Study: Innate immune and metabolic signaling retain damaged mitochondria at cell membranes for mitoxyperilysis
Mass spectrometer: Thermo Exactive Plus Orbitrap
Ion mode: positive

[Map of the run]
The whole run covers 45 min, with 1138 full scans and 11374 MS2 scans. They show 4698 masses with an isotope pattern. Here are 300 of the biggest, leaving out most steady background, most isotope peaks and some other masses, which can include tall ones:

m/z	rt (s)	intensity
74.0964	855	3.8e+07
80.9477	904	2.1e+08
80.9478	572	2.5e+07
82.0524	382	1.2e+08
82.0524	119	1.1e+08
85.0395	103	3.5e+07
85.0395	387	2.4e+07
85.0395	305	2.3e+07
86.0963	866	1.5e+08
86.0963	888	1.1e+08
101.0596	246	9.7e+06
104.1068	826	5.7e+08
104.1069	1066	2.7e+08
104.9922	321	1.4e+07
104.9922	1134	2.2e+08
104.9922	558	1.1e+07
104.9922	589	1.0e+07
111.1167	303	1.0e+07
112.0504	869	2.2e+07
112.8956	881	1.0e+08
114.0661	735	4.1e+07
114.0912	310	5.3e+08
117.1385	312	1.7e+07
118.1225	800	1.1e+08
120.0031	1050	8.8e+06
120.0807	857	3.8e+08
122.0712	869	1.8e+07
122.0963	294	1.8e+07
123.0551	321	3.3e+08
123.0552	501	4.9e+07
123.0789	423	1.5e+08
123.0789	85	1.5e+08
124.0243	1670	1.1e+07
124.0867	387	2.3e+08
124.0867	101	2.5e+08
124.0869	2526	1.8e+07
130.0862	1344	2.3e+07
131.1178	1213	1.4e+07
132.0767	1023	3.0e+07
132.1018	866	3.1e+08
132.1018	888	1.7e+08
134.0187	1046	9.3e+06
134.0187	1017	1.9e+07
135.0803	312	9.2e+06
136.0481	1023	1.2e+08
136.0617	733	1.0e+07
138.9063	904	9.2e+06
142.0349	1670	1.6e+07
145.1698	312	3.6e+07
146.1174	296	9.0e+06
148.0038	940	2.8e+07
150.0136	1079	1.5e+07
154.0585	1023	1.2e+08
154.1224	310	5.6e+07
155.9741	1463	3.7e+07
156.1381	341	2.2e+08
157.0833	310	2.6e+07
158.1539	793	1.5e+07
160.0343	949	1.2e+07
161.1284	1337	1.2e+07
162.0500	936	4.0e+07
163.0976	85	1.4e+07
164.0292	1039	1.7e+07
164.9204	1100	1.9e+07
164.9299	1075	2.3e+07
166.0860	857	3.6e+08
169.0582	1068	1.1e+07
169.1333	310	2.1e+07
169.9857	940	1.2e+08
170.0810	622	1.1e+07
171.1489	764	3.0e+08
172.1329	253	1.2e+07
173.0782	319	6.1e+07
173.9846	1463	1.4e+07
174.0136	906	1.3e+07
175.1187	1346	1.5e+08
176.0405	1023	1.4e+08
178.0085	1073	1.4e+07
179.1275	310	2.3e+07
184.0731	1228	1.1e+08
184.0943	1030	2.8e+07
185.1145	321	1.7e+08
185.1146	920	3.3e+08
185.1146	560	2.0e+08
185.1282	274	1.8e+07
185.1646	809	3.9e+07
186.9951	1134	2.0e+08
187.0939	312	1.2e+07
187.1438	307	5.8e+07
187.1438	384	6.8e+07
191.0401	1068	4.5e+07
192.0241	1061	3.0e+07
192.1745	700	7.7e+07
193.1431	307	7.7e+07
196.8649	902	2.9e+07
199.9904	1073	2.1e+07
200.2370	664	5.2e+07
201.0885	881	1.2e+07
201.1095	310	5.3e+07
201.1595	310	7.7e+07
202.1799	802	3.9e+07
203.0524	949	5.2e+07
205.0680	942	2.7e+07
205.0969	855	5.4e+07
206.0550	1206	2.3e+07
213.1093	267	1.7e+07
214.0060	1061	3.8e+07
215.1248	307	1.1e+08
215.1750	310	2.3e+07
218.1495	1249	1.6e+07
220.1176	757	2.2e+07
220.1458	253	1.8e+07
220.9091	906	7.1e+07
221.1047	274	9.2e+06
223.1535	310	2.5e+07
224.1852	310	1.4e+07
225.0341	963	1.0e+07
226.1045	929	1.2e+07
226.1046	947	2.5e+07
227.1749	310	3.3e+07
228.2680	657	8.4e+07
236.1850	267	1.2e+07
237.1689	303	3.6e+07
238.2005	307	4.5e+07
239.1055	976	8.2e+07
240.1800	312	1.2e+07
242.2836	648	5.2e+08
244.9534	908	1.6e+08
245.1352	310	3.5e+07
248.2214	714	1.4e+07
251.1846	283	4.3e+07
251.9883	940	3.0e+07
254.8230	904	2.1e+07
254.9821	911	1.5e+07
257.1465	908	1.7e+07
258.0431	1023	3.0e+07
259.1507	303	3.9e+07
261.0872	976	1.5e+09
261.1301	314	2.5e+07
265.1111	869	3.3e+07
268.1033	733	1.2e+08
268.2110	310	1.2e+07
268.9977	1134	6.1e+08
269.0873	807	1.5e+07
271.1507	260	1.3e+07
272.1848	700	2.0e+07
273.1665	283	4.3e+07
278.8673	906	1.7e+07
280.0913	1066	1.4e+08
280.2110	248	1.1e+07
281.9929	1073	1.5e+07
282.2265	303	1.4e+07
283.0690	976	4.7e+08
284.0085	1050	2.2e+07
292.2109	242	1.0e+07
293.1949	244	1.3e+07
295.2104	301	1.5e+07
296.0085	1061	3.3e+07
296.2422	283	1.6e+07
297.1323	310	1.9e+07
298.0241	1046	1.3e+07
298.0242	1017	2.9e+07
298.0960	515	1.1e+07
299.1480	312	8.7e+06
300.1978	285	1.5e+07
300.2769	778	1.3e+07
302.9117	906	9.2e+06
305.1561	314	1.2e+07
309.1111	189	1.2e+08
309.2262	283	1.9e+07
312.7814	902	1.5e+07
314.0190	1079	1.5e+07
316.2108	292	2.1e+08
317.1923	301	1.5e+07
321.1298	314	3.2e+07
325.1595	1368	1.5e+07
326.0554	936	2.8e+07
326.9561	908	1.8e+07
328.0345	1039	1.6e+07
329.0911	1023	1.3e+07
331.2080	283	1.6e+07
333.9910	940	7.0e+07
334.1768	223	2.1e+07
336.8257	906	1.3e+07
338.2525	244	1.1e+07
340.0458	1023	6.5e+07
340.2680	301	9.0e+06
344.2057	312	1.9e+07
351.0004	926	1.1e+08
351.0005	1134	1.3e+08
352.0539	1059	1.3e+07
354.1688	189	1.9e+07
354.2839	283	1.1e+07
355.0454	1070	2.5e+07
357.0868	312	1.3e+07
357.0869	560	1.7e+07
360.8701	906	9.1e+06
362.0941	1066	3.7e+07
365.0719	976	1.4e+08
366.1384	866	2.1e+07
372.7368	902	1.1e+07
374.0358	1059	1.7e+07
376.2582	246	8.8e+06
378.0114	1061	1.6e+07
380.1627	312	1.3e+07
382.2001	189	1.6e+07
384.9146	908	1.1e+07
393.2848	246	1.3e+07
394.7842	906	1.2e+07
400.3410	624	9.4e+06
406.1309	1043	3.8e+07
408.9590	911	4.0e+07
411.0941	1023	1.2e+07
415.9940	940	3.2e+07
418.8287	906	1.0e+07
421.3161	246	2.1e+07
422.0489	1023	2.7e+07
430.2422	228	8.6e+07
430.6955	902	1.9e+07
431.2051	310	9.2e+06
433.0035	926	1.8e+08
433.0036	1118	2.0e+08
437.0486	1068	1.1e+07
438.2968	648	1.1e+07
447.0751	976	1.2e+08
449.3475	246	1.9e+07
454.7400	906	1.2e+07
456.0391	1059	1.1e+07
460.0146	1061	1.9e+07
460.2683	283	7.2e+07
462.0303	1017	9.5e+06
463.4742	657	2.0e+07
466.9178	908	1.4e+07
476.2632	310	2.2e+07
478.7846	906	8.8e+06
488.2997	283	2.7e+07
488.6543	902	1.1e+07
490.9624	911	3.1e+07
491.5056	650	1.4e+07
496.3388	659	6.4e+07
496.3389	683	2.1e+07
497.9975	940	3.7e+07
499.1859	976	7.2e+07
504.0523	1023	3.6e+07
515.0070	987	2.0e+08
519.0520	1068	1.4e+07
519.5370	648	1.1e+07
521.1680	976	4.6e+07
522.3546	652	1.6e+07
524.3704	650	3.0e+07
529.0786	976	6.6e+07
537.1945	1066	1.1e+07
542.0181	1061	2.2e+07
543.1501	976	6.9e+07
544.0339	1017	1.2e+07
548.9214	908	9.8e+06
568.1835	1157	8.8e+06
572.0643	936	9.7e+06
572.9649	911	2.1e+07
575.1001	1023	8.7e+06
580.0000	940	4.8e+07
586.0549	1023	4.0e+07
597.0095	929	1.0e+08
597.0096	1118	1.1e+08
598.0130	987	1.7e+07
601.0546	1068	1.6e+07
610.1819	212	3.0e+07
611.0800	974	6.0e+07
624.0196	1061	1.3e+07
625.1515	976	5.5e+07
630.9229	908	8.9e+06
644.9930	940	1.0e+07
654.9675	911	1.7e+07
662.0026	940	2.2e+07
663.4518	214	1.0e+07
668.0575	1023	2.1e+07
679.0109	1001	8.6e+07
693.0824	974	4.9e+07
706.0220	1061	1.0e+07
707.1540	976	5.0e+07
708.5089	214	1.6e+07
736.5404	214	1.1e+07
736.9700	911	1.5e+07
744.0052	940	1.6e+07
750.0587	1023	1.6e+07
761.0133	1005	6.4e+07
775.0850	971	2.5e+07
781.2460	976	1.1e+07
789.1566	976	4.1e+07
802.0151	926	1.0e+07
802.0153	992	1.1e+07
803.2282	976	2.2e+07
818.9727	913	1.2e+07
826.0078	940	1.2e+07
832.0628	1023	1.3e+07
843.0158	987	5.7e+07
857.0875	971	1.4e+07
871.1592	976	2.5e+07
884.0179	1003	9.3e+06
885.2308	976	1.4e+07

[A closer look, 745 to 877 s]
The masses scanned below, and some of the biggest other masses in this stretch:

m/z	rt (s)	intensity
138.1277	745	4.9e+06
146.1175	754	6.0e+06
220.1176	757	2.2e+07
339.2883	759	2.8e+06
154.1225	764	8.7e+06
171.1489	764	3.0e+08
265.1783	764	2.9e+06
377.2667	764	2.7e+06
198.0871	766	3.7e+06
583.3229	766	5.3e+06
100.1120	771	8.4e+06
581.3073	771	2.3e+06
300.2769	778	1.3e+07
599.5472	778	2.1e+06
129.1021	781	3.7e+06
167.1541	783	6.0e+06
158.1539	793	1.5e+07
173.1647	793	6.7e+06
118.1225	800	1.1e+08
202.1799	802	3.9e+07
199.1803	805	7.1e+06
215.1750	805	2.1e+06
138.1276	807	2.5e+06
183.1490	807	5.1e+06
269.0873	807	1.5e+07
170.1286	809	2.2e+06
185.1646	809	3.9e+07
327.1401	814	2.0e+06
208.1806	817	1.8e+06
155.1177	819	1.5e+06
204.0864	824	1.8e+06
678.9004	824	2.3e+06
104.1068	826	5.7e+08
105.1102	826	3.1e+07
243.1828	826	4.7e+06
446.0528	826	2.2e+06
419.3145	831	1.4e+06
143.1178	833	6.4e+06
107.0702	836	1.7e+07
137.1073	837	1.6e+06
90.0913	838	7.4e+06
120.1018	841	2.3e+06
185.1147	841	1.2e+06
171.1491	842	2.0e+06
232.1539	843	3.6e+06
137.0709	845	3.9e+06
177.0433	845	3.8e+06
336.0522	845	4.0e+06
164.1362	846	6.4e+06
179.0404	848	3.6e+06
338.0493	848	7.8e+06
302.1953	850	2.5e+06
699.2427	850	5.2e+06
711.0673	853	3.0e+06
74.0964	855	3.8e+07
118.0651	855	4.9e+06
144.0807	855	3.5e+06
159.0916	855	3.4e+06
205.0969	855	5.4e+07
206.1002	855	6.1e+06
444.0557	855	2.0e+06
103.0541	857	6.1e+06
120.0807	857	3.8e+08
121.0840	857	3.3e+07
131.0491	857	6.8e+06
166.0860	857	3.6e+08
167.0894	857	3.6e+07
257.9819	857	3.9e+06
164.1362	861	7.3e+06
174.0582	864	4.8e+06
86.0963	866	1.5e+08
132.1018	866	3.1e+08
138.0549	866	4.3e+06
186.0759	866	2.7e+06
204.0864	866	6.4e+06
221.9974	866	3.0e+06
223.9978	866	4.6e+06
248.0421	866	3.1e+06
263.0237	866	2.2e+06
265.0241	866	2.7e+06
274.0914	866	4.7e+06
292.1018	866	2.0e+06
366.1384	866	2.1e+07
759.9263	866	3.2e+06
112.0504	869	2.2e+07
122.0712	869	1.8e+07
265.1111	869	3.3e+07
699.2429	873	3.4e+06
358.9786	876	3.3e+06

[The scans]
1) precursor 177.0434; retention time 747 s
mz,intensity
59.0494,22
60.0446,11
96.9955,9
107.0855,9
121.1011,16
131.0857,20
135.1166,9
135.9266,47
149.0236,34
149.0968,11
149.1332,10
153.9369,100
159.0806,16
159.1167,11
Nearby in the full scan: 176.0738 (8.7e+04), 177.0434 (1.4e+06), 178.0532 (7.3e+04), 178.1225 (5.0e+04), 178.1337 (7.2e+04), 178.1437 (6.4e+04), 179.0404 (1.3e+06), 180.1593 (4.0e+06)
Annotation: Small ions: 60.0446 C2H6NO+, 59.0494 C3H7O+.

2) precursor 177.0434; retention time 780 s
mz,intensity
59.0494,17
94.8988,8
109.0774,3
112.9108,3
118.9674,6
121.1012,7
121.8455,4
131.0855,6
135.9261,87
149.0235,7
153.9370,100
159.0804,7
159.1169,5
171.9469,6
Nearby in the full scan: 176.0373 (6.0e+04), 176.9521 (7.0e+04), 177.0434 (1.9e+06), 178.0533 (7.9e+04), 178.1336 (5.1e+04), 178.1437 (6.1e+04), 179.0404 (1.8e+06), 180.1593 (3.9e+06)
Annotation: Small ions: 59.0494 C3H7O+.

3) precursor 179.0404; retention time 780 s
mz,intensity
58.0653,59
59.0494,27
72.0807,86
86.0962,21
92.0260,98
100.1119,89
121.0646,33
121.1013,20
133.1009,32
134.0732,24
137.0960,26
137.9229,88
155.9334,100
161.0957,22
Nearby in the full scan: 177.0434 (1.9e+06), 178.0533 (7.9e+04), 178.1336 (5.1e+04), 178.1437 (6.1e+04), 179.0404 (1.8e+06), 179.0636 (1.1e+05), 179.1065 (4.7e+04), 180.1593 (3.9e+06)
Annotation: Not annotated.

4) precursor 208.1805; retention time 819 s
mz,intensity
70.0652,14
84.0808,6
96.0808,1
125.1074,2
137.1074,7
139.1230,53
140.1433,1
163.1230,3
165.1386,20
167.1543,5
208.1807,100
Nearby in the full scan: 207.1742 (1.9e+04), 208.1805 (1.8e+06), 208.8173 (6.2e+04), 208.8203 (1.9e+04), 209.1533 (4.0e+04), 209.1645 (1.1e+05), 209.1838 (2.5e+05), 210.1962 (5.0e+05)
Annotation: The ion is C12H22N3+.
Peak assignments: 208.1807 precursor; 167.1543 C10H19N2+ (loss of C2H3N); 165.1386 C10H17N2+ (loss of C2H5N); 163.1230 C10H15N2+ (loss of C2H7N); 139.1230 C8H15N2+ (loss of C4H7N); 137.1074 C8H13N2+ (loss of C4H9N); 84.0808 C5H10N+; 70.0652 C4H8N+
Candidates for C12H21N3 [M+H]+, with the chance of each: 1,6,11-triazatetracyclo[10.3.0.02,6.07,11]pentadecane, C1CC2N(C1)C1CCCN1C1CCCN21, p=15%; 1,3,5-tris(prop-2-enyl)-1,3,5-triazinane, C=CCN1CN(CC=C)CN(CC=C)C1, p=13%; 1,4,7-tris(ethenyl)-1,4,7-triazonane, C=CN1CCN(C=C)CCN(C=C)CC1, p=5%; something else, p=67%

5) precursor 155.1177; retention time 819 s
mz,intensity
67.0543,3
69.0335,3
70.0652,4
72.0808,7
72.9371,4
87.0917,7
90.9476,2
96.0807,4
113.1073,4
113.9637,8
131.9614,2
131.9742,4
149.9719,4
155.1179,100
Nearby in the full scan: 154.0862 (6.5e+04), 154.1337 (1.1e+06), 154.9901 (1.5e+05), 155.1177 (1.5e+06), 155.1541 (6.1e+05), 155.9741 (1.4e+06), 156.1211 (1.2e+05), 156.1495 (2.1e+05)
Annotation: Precursor loses C2H2O to 113.1073. Small ions: 113.1073 C6H13N2+, 96.0807 C6H10N+, 87.0917 C4H11N2+, 72.0808 C4H10N+, 70.0652 C4H8N+, 69.0335 C4H5O+, 67.0543 C5H7+. Often a marker: 70.0652 (proline immonium); isomers are possible.

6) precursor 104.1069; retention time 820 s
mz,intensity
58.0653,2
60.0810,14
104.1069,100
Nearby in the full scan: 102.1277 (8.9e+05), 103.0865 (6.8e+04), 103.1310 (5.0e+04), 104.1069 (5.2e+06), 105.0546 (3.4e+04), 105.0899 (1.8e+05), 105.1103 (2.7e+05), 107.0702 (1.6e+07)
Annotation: Likely Choline, C[N+](C)(C)CCO (C5H14NO, [M]+). Class: Organonitrogen compounds.
Peak assignments: 104.1069 precursor; 60.0810 C3H10N+ protonated trimethylamine; 58.0653 C3H8N+ dimethyliminium
Candidates for C5H14NO [M]+, with the chance of each: Choline, C[N+](C)(C)CCO, p=74%; something else, p=26%

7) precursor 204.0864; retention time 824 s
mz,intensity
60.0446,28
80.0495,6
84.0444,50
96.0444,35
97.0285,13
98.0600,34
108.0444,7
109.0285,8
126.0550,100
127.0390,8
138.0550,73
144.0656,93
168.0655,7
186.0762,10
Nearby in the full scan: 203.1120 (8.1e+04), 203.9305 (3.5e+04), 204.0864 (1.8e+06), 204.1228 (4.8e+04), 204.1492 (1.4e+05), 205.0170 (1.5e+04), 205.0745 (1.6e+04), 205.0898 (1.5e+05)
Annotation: N-acetylglucosamine, C8H15NO6, [M+H-H2O]+, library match (level 2). SMILES CC(O)=NC1C(O)OC(CO)C(O)C1O The spectrum does not separate it from N-Acetyl-D-Mannosamine (CC(=O)NC(C=O)C(O)C(O)C(O)CO). Compound class: Organic oxygen compounds / Organooxygen compounds.
Peak assignments: 186.0762 C8H12NO4+ (loss of H2O); 168.0655 C8H10NO3+ (loss of 2 H2O); 144.0656 C6H10NO3+ (loss of C2H4O2); 138.0550 C7H8NO2+; 127.0390 C6H7O3+ (loss of C2H7NO2); 126.0550 C6H8NO2+ (loss of C2H6O3); 109.0285 C6H5O2+; 108.0444 C6H6NO+; 98.0600 C5H8NO+; 97.0285 C5H5O2+; 96.0444 C5H6NO+; 84.0444 C4H6NO+; 80.0495 C5H6N+; 60.0446 C2H6NO+

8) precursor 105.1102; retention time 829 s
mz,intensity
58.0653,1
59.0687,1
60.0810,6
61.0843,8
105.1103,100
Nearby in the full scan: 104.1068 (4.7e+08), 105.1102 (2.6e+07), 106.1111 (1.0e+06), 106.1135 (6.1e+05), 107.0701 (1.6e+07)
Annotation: The ion is C5H14NO+. What was isolated is the M+1 isotope of that ion.

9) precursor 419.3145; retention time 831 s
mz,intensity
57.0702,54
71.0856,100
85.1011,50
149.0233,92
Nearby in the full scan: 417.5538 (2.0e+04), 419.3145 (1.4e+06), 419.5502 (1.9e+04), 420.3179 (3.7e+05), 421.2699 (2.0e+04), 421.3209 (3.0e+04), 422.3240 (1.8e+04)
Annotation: The ion is best explained as C26H43O4+.
Peak assignments: 149.0233 C8H5O3+; 85.1011 C6H13+; 71.0856 C5H11+; 57.0702 C4H9+

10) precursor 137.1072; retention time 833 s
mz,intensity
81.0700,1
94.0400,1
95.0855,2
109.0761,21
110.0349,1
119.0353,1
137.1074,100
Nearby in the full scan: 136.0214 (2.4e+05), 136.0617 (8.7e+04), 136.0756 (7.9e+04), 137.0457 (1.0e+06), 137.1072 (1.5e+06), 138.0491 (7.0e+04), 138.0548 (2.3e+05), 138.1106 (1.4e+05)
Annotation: The ion is C8H13N2+.
Peak assignments: 137.1074 precursor; 109.0761 C6H9N2+ (loss of C2H4); 95.0855 C7H11+ (loss of CH2N2); 81.0700 C6H9+ (loss of C2H4N2)

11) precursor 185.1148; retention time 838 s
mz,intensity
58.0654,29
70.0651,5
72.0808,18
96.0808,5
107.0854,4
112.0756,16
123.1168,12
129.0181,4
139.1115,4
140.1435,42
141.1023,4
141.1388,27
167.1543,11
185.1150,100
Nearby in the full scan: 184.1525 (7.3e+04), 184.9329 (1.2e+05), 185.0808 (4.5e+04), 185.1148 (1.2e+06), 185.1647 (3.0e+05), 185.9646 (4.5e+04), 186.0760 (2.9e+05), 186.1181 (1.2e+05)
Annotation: Small ions: 141.1023 C7H13N2O+, 112.0756 C6H10NO+.

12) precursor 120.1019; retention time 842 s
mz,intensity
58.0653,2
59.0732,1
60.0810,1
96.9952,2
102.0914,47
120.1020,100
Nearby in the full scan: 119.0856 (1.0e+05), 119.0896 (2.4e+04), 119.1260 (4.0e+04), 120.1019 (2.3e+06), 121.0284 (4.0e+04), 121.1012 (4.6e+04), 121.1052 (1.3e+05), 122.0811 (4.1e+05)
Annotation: The ion is C5H14NO2+. Class: Organonitrogen compounds.
Peak assignments: 120.1020 precursor; 102.0914 C5H12NO+ (loss of H2O); 58.0653 C3H8N+ (loss of C2H6O2)
Candidates for C5H13NO2 [M+H]+, with the chance of each: 1-hydroxy-2-(trimethylazaniumyl)ethanolate, C[N+](C)(C)CC([O-])O, p=29%; something else, p=71%

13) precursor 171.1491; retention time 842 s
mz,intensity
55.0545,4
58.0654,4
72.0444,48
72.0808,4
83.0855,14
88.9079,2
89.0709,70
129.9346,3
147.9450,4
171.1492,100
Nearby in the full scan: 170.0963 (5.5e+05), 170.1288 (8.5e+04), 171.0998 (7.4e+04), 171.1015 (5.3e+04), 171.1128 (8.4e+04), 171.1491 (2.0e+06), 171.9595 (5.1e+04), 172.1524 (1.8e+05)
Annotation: C9H19N2O+; most likely C9H18N2O as [M+H]+. No structure assigned.
Peak assignments: 171.1492 precursor; 89.0709 C3H9N2O+ (loss of C6H10); 83.0855 C6H11+ (loss of C3H8N2O); 72.0808 C4H10N+ (loss of C5H9NO); 72.0444 C3H6NO+ (loss of C6H13N); 58.0654 C3H8N+; 55.0545 C4H7+
Candidates for C9H18N2O [M+H]+, with the chance of each: 3-Cyclohexyl-1,1-dimethylurea, CN(C)C(=O)NC1CCCCC1, p=28%; something else, p=72%

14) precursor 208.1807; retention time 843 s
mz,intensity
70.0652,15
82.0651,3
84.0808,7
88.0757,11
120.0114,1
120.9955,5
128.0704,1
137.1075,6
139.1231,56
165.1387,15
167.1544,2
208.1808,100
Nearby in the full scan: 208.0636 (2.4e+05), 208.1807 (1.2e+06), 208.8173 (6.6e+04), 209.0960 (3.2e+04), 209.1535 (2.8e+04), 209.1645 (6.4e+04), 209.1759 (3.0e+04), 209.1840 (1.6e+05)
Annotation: The ion is C12H22N3+.
Peak assignments: 208.1808 precursor; 165.1387 C10H17N2+ (loss of C2H5N); 139.1231 C8H15N2+ (loss of C4H7N); 137.1075 C8H13N2+ (loss of C4H9N); 84.0808 C5H10N+; 82.0651 C5H8N+; 70.0652 C4H8N+
Candidates for C12H21N3 [M+H]+, with the chance of each: 1,6,11-triazatetracyclo[10.3.0.02,6.07,11]pentadecane, C1CC2N(C1)C1CCCN1C1CCCN21, p=15%; 1,3,5-tris(prop-2-enyl)-1,3,5-triazinane, C=CCN1CN(CC=C)CN(CC=C)C1, p=13%; 1,4,7-tris(ethenyl)-1,4,7-triazonane, C=CN1CCN(C=C)CCN(C=C)CC1, p=5%; something else, p=67%

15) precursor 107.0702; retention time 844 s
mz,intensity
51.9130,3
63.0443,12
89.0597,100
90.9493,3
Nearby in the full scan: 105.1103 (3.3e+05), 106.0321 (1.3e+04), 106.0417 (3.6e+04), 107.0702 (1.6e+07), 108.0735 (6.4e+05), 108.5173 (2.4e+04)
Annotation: The ion is C4H11O3+.
Peak assignments: 89.0597 C4H9O2+ (loss of H2O); 63.0443 C2H7O2+ (loss of C2H4O)
Candidates for C4H10O3 [M+H]+, with the chance of each: Diethylene glycol, OCCOCCO, p=11%; 1,2,4-Butanetriol, OCCC(O)CO, p=6%; 3-methoxypropane-1,2-diol, COCC(O)CO, p=3%; something else, p=80%

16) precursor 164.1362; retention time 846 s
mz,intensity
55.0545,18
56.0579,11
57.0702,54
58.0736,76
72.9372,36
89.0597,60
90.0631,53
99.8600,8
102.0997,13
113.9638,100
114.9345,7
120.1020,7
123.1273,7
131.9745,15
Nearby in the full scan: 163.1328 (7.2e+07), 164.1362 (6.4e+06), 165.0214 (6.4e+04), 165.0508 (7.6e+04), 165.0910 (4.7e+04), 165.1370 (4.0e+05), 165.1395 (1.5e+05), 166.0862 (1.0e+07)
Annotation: Unknown.

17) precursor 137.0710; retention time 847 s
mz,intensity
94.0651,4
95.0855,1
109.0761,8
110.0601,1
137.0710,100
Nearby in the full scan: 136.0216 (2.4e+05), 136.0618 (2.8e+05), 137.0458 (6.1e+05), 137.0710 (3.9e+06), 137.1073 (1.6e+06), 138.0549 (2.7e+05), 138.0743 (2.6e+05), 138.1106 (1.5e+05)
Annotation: The ion is C7H9N2O+.
Peak assignments: 137.0710 precursor; 110.0601 C6H8NO+ (loss of HCN); 109.0761 C6H9N2+ (loss of CO); 94.0651 C6H8N+ (loss of HNCO)

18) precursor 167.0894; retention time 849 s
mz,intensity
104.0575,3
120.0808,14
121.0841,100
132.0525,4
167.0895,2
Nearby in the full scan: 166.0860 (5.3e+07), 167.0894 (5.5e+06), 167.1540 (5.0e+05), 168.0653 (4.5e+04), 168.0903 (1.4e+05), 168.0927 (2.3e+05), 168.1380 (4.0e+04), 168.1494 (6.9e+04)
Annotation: The ion is C9H12NO2+. What was isolated is the M+1 isotope of that ion.

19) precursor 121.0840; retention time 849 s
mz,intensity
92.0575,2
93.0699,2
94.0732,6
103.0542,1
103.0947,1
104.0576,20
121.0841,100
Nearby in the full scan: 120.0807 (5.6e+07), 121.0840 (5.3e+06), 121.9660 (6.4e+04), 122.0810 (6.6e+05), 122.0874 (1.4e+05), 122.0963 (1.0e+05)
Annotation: The ion is C8H10N+. What was isolated is the M+1 isotope of that ion.

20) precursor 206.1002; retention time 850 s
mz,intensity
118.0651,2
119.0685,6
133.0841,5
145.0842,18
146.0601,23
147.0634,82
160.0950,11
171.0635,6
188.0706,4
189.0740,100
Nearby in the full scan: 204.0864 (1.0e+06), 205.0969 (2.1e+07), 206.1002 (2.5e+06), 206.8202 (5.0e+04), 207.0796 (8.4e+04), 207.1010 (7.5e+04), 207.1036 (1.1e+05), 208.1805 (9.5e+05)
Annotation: The ion is C11H13N2O2+. What was isolated is the M+1 isotope of that ion.

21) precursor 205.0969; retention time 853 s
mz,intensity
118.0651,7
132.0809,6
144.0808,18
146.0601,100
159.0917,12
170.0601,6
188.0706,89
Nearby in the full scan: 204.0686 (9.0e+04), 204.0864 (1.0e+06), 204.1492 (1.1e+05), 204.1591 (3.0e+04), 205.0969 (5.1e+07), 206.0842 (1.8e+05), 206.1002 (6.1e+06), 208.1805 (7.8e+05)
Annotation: [M+H]+ of Tryptophan (C11H12N2O2); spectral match. NC(Cc1c[nH]c2ccccc12)C(=O)O Alternative with the same formula: O=C(O)CNCc1c[nH]c2ccccc12. Class: Organoheterocyclic compounds > Indoles and derivatives.
Peak assignments: 188.0706 C11H10NO2+ (loss of NH3); 170.0601 C11H8NO+ (loss of H2O + NH3); 159.0917 C10H11N2+ (loss of CH2O2); 146.0601 C9H8NO+ (loss of C2H5NO); 144.0808 C10H10N+ (loss of CH3NO2); 132.0809 C9H10N+ (loss of C2H3NO2); 118.0651 C8H8N+ (loss of C3H5NO2)

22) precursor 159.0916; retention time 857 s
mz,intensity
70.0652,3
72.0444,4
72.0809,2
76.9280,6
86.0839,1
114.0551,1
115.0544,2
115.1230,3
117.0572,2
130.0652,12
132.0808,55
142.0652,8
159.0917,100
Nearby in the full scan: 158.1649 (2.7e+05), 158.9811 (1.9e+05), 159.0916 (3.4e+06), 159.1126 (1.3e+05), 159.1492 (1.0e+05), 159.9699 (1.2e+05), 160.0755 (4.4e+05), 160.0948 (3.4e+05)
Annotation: Comes out with scan 21, whose fragments include this mass, so it may be a piece broken off in the ion source. Without that clue: C10H11N2+; most likely C10H10N2 as [M+H]+. No structure assigned.
Peak assignments: 159.0917 precursor; 142.0652 C10H8N+ (loss of NH3); 132.0808 C9H10N+ (loss of HCN); 130.0652 C9H8N+ (loss of CH3N); 70.0652 C4H8N+ (loss of C6H3N)
Candidates for C10H10N2 [M+H]+, with the chance of each: 1,2,3,4-tetrahydropyrrolo[2,3-b]indole, c1ccc2c3c([nH]c2c1)NCC3, p=15%; something else, p=85%

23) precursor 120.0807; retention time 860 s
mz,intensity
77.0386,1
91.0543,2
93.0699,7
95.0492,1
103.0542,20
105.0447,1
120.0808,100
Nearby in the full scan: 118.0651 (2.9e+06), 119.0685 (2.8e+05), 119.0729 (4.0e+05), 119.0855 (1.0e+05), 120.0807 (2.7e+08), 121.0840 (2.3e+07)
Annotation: The ion is C8H10N+. Possibly formed in the source.
Peak assignments: 120.0808 precursor; 103.0542 C8H7+ (loss of NH3); 93.0699 C7H9+ (loss of HCN); 91.0543 C7H7+ (loss of CH3N)

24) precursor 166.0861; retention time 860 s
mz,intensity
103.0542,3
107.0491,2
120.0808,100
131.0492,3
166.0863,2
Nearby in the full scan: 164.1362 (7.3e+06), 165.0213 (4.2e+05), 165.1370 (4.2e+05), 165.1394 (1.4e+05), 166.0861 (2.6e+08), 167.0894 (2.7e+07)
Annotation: [M+H]+ of C9H11NO2: Phenylalanine, NC(Cc1ccccc1)C(=O)O. Class: Carboxylic acids and derivatives.
Peak assignments: 166.0863 precursor; 120.0808 C8H10N+ phenylalanine immonium
Candidates for C9H11NO2 [M+H]+, with the chance of each: Phenylalanine, NC(Cc1ccccc1)C(=O)O, p=94%; something else, p=6%

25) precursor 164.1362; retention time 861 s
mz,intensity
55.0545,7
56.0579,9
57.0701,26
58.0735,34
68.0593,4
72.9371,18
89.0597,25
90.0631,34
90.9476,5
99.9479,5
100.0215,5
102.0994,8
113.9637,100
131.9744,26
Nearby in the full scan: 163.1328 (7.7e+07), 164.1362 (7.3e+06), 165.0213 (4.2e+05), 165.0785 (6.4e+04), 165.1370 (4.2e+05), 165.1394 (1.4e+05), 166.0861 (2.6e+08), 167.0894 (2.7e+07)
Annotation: Unassigned.

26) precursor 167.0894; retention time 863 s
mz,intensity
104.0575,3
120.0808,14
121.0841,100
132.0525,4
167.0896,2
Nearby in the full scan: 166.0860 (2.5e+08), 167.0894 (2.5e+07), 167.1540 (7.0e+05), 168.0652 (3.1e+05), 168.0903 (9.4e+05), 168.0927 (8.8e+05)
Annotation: The ion is C9H12NO2+. What was isolated is the M+1 isotope of that ion.

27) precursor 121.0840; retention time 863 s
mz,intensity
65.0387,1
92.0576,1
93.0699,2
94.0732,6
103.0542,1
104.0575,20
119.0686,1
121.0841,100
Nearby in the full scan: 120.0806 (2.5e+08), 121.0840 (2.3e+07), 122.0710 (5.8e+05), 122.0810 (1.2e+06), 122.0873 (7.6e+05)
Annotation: The ion is C8H10N+. What was isolated is the M+1 isotope of that ion.

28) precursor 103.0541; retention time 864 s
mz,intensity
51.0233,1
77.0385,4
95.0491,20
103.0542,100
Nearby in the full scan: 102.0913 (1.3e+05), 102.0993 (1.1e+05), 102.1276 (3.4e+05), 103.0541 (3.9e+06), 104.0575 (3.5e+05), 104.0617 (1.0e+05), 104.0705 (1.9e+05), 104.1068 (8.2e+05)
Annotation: Comes out with scan 23, whose fragments include this mass, so it may be a piece broken off in the ion source. From this scan alone: The ion is C8H7+. Possibly formed in the source.

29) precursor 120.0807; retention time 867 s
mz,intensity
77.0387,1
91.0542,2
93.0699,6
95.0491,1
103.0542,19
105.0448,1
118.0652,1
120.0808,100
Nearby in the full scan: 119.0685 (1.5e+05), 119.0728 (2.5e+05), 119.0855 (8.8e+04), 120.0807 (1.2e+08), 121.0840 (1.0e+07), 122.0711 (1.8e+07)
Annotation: Elutes with scan 24, which has this ion among its fragments, so it may be a piece formed before the scan. From this scan alone: The ion is C8H10N+. Possibly formed in the source.
Peak assignments: 120.0808 precursor; 103.0542 C8H7+ (loss of NH3); 93.0699 C7H9+ (loss of HCN); 91.0542 C7H7+ (loss of CH3N)

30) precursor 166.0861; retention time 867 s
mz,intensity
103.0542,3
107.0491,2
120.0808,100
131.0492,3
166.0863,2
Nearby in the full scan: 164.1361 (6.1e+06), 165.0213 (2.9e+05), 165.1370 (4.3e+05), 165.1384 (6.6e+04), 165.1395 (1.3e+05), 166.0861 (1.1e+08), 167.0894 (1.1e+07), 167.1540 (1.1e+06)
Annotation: [M+H]+, C9H11NO2, NC(Cc1ccccc1)C(=O)O, Phenylalanine [level 2]. Compound class: Carboxylic acids and derivatives.
Peak assignments: 166.0863 precursor; 131.0492 C9H7O+ (loss of H2O + NH3); 120.0808 C8H10N+ (loss of CH2O2); 107.0491 C7H7O+ (loss of C2H5NO); 103.0542 C8H7+ (loss of CH5NO2)

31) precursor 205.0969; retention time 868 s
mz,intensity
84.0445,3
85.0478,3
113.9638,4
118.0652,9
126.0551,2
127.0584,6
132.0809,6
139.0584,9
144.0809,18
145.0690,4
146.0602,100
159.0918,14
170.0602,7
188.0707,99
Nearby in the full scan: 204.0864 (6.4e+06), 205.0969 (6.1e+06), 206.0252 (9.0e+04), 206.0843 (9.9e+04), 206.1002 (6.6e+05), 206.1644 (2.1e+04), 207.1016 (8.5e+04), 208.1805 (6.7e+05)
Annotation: Putatively Tryptophan (C11H12N2O2, [M+H]+): NC(Cc1c[nH]c2ccccc12)C(=O)O The isomer O=C(O)CNCc1c[nH]c2ccccc12 fits about as well. (Indoles and derivatives).
Peak assignments: 188.0707 C11H10NO2+ (loss of NH3); 170.0602 C11H8NO+ (loss of H2O + NH3); 159.0918 C10H11N2+ (loss of CH2O2); 146.0602 C9H8NO+ (loss of C2H5NO); 144.0809 C10H10N+ (loss of CH3NO2); 132.0809 C9H10N+ (loss of C2H3NO2); 118.0652 C8H8N+ (loss of C3H5NO2)

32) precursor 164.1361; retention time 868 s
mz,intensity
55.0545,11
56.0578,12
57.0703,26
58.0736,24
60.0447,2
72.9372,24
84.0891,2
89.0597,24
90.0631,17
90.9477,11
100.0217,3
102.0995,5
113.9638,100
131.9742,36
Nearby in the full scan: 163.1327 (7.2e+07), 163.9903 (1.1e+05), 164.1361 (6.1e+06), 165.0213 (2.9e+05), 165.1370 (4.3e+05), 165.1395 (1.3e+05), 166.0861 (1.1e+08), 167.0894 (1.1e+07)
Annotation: No annotation.

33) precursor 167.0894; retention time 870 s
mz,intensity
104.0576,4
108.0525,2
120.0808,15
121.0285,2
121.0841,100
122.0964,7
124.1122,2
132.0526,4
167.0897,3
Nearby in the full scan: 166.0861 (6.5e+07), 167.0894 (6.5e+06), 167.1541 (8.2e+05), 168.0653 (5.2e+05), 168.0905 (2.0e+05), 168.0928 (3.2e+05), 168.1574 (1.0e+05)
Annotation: The ion is C9H12NO2+. What was isolated is the M+1 isotope of that ion.

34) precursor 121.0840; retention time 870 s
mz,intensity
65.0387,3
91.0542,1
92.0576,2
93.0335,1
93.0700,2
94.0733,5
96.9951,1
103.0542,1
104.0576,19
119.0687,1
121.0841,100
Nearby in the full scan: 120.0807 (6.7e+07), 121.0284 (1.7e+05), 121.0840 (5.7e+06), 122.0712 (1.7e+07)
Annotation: Ion formula probably C8H10N+. What was isolated is the M+1 isotope of that ion.

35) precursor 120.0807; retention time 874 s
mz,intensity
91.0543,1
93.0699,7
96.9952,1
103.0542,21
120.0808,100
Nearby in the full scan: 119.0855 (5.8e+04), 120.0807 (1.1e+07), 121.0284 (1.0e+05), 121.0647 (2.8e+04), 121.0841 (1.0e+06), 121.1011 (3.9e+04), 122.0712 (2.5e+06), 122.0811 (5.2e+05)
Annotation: This mass peaks at the same time as that of scan 24, whose fragments include this mass, so it may be a piece formed before the scan. From this scan alone: The ion is C8H10N+. Possibly formed in the source.
Peak assignments: 120.0808 precursor; 103.0542 C8H7+ (loss of NH3); 93.0699 C7H9+ (loss of HCN); 91.0543 C7H7+ (loss of CH3N)

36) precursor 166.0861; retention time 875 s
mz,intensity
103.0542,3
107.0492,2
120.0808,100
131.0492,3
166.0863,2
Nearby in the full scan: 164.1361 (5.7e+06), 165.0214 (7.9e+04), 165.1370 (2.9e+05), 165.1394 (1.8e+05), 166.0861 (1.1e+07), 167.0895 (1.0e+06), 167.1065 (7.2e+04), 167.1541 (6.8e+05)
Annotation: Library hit: Phenylalanine; C9H11NO2; [M+H]+; NC(Cc1ccccc1)C(=O)O. No standard was run, so an isomer is possible. Belongs to Carboxylic acids and derivatives.
Peak assignments: 166.0863 precursor; 131.0492 C9H7O+ (loss of H2O + NH3); 120.0808 C8H10N+ (loss of CH2O2); 107.0492 C7H7O+ (loss of C2H5NO); 103.0542 C8H7+ (loss of CH5NO2)

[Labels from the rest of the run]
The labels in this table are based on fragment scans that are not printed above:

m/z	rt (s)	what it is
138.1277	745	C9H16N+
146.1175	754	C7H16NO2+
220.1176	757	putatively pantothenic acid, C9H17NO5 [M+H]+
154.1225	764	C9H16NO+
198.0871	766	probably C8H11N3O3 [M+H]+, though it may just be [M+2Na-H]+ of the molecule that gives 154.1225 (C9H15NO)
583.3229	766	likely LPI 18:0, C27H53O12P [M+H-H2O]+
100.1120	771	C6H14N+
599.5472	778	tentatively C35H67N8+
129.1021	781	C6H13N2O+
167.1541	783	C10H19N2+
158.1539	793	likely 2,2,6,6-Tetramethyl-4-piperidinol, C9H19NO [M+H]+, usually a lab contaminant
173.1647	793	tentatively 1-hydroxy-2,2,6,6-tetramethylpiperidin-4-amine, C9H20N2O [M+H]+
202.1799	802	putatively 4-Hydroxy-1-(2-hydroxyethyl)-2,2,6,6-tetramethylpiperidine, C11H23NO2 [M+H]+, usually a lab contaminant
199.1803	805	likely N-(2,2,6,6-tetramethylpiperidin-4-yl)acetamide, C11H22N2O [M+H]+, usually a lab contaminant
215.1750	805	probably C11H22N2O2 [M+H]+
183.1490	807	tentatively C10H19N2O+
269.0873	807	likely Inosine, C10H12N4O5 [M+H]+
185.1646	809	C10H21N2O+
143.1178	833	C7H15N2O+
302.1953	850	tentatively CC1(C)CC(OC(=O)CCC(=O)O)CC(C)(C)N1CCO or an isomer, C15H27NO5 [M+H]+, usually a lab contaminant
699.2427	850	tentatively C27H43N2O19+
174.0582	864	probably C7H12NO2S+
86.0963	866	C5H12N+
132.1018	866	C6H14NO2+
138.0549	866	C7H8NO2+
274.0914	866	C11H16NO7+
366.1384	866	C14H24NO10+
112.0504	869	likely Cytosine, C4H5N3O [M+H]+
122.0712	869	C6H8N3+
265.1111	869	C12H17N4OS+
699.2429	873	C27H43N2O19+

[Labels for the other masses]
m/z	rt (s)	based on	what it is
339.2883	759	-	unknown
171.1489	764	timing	probably [M+NH4]+ of the molecule that gives 154.1225 (C9H15NO)
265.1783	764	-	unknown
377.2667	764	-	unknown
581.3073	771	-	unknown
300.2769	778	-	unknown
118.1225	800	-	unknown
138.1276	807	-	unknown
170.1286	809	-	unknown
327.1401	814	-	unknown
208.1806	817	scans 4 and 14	C12H22N3+
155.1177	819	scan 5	unknown
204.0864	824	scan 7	putatively N-acetylglucosamine or an isomer, C8H15NO6 [M+H-H2O]+
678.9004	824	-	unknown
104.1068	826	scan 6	likely Choline, C5H14NO [M]+
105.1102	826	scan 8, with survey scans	probably an isotope peak of 104.1068
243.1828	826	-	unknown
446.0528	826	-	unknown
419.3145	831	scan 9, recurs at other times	C26H43O4+ (perhaps background, or a peak's tail)
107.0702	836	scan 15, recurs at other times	C4H11O3+ (perhaps background, or a peak's tail)
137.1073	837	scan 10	C8H13N2+
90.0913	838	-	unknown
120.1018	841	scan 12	C5H14NO2+
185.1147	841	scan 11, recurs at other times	unknown (perhaps background, or a peak's tail)
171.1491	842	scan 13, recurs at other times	probably C9H18N2O [M+H]+ (perhaps background, or a peak's tail)
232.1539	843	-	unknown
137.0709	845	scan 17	C7H9N2O+
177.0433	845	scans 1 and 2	unknown
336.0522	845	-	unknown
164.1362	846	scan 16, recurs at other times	unknown (perhaps background, or a peak's tail)
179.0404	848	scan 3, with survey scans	probably an isotope peak of 177.0433
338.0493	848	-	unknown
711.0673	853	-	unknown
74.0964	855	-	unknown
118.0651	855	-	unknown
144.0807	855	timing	probably an in-source fragment of the molecule that gives 205.0969 (putatively Tryptophan or an isomer)
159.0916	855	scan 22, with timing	C10H11N2+, probably an in-source fragment of the molecule that gives 205.0969 (putatively Tryptophan or an isomer)
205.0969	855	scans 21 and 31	putatively Tryptophan or an isomer, C11H12N2O2 [M+H]+
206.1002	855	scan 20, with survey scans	probably an isotope peak of 205.0969
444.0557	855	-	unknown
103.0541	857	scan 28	probably C8H7+
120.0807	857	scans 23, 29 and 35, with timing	C8H10N+, probably an in-source fragment of the molecule that gives 166.0860 (Phenylalanine)
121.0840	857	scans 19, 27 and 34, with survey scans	probably an isotope peak of 120.0807
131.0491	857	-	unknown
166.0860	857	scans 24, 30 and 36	Phenylalanine, C9H11NO2 [M+H]+
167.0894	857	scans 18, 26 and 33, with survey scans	probably an isotope peak of 166.0860
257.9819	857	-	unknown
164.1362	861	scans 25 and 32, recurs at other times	unknown (perhaps background, or a peak's tail)
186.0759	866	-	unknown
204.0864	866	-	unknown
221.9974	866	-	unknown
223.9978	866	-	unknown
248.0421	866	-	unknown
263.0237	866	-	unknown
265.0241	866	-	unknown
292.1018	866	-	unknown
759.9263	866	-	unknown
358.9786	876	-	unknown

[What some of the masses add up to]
- At 764 s, 2 masses probably come from one molecule, C9H15NO: 154.1225 [M+H]+ and 171.1489 [M+NH4]+.
- At 855 s, 3 masses probably come from one molecule, putatively Tryptophan or an isomer (C11H12N2O2): 205.0969 [M+H]+, 144.0807 fragment and 159.0916 fragment.
- At 857 s, 2 masses probably come from one molecule, Phenylalanine (C9H11NO2): 166.0860 [M+H]+ and 120.0807 fragment.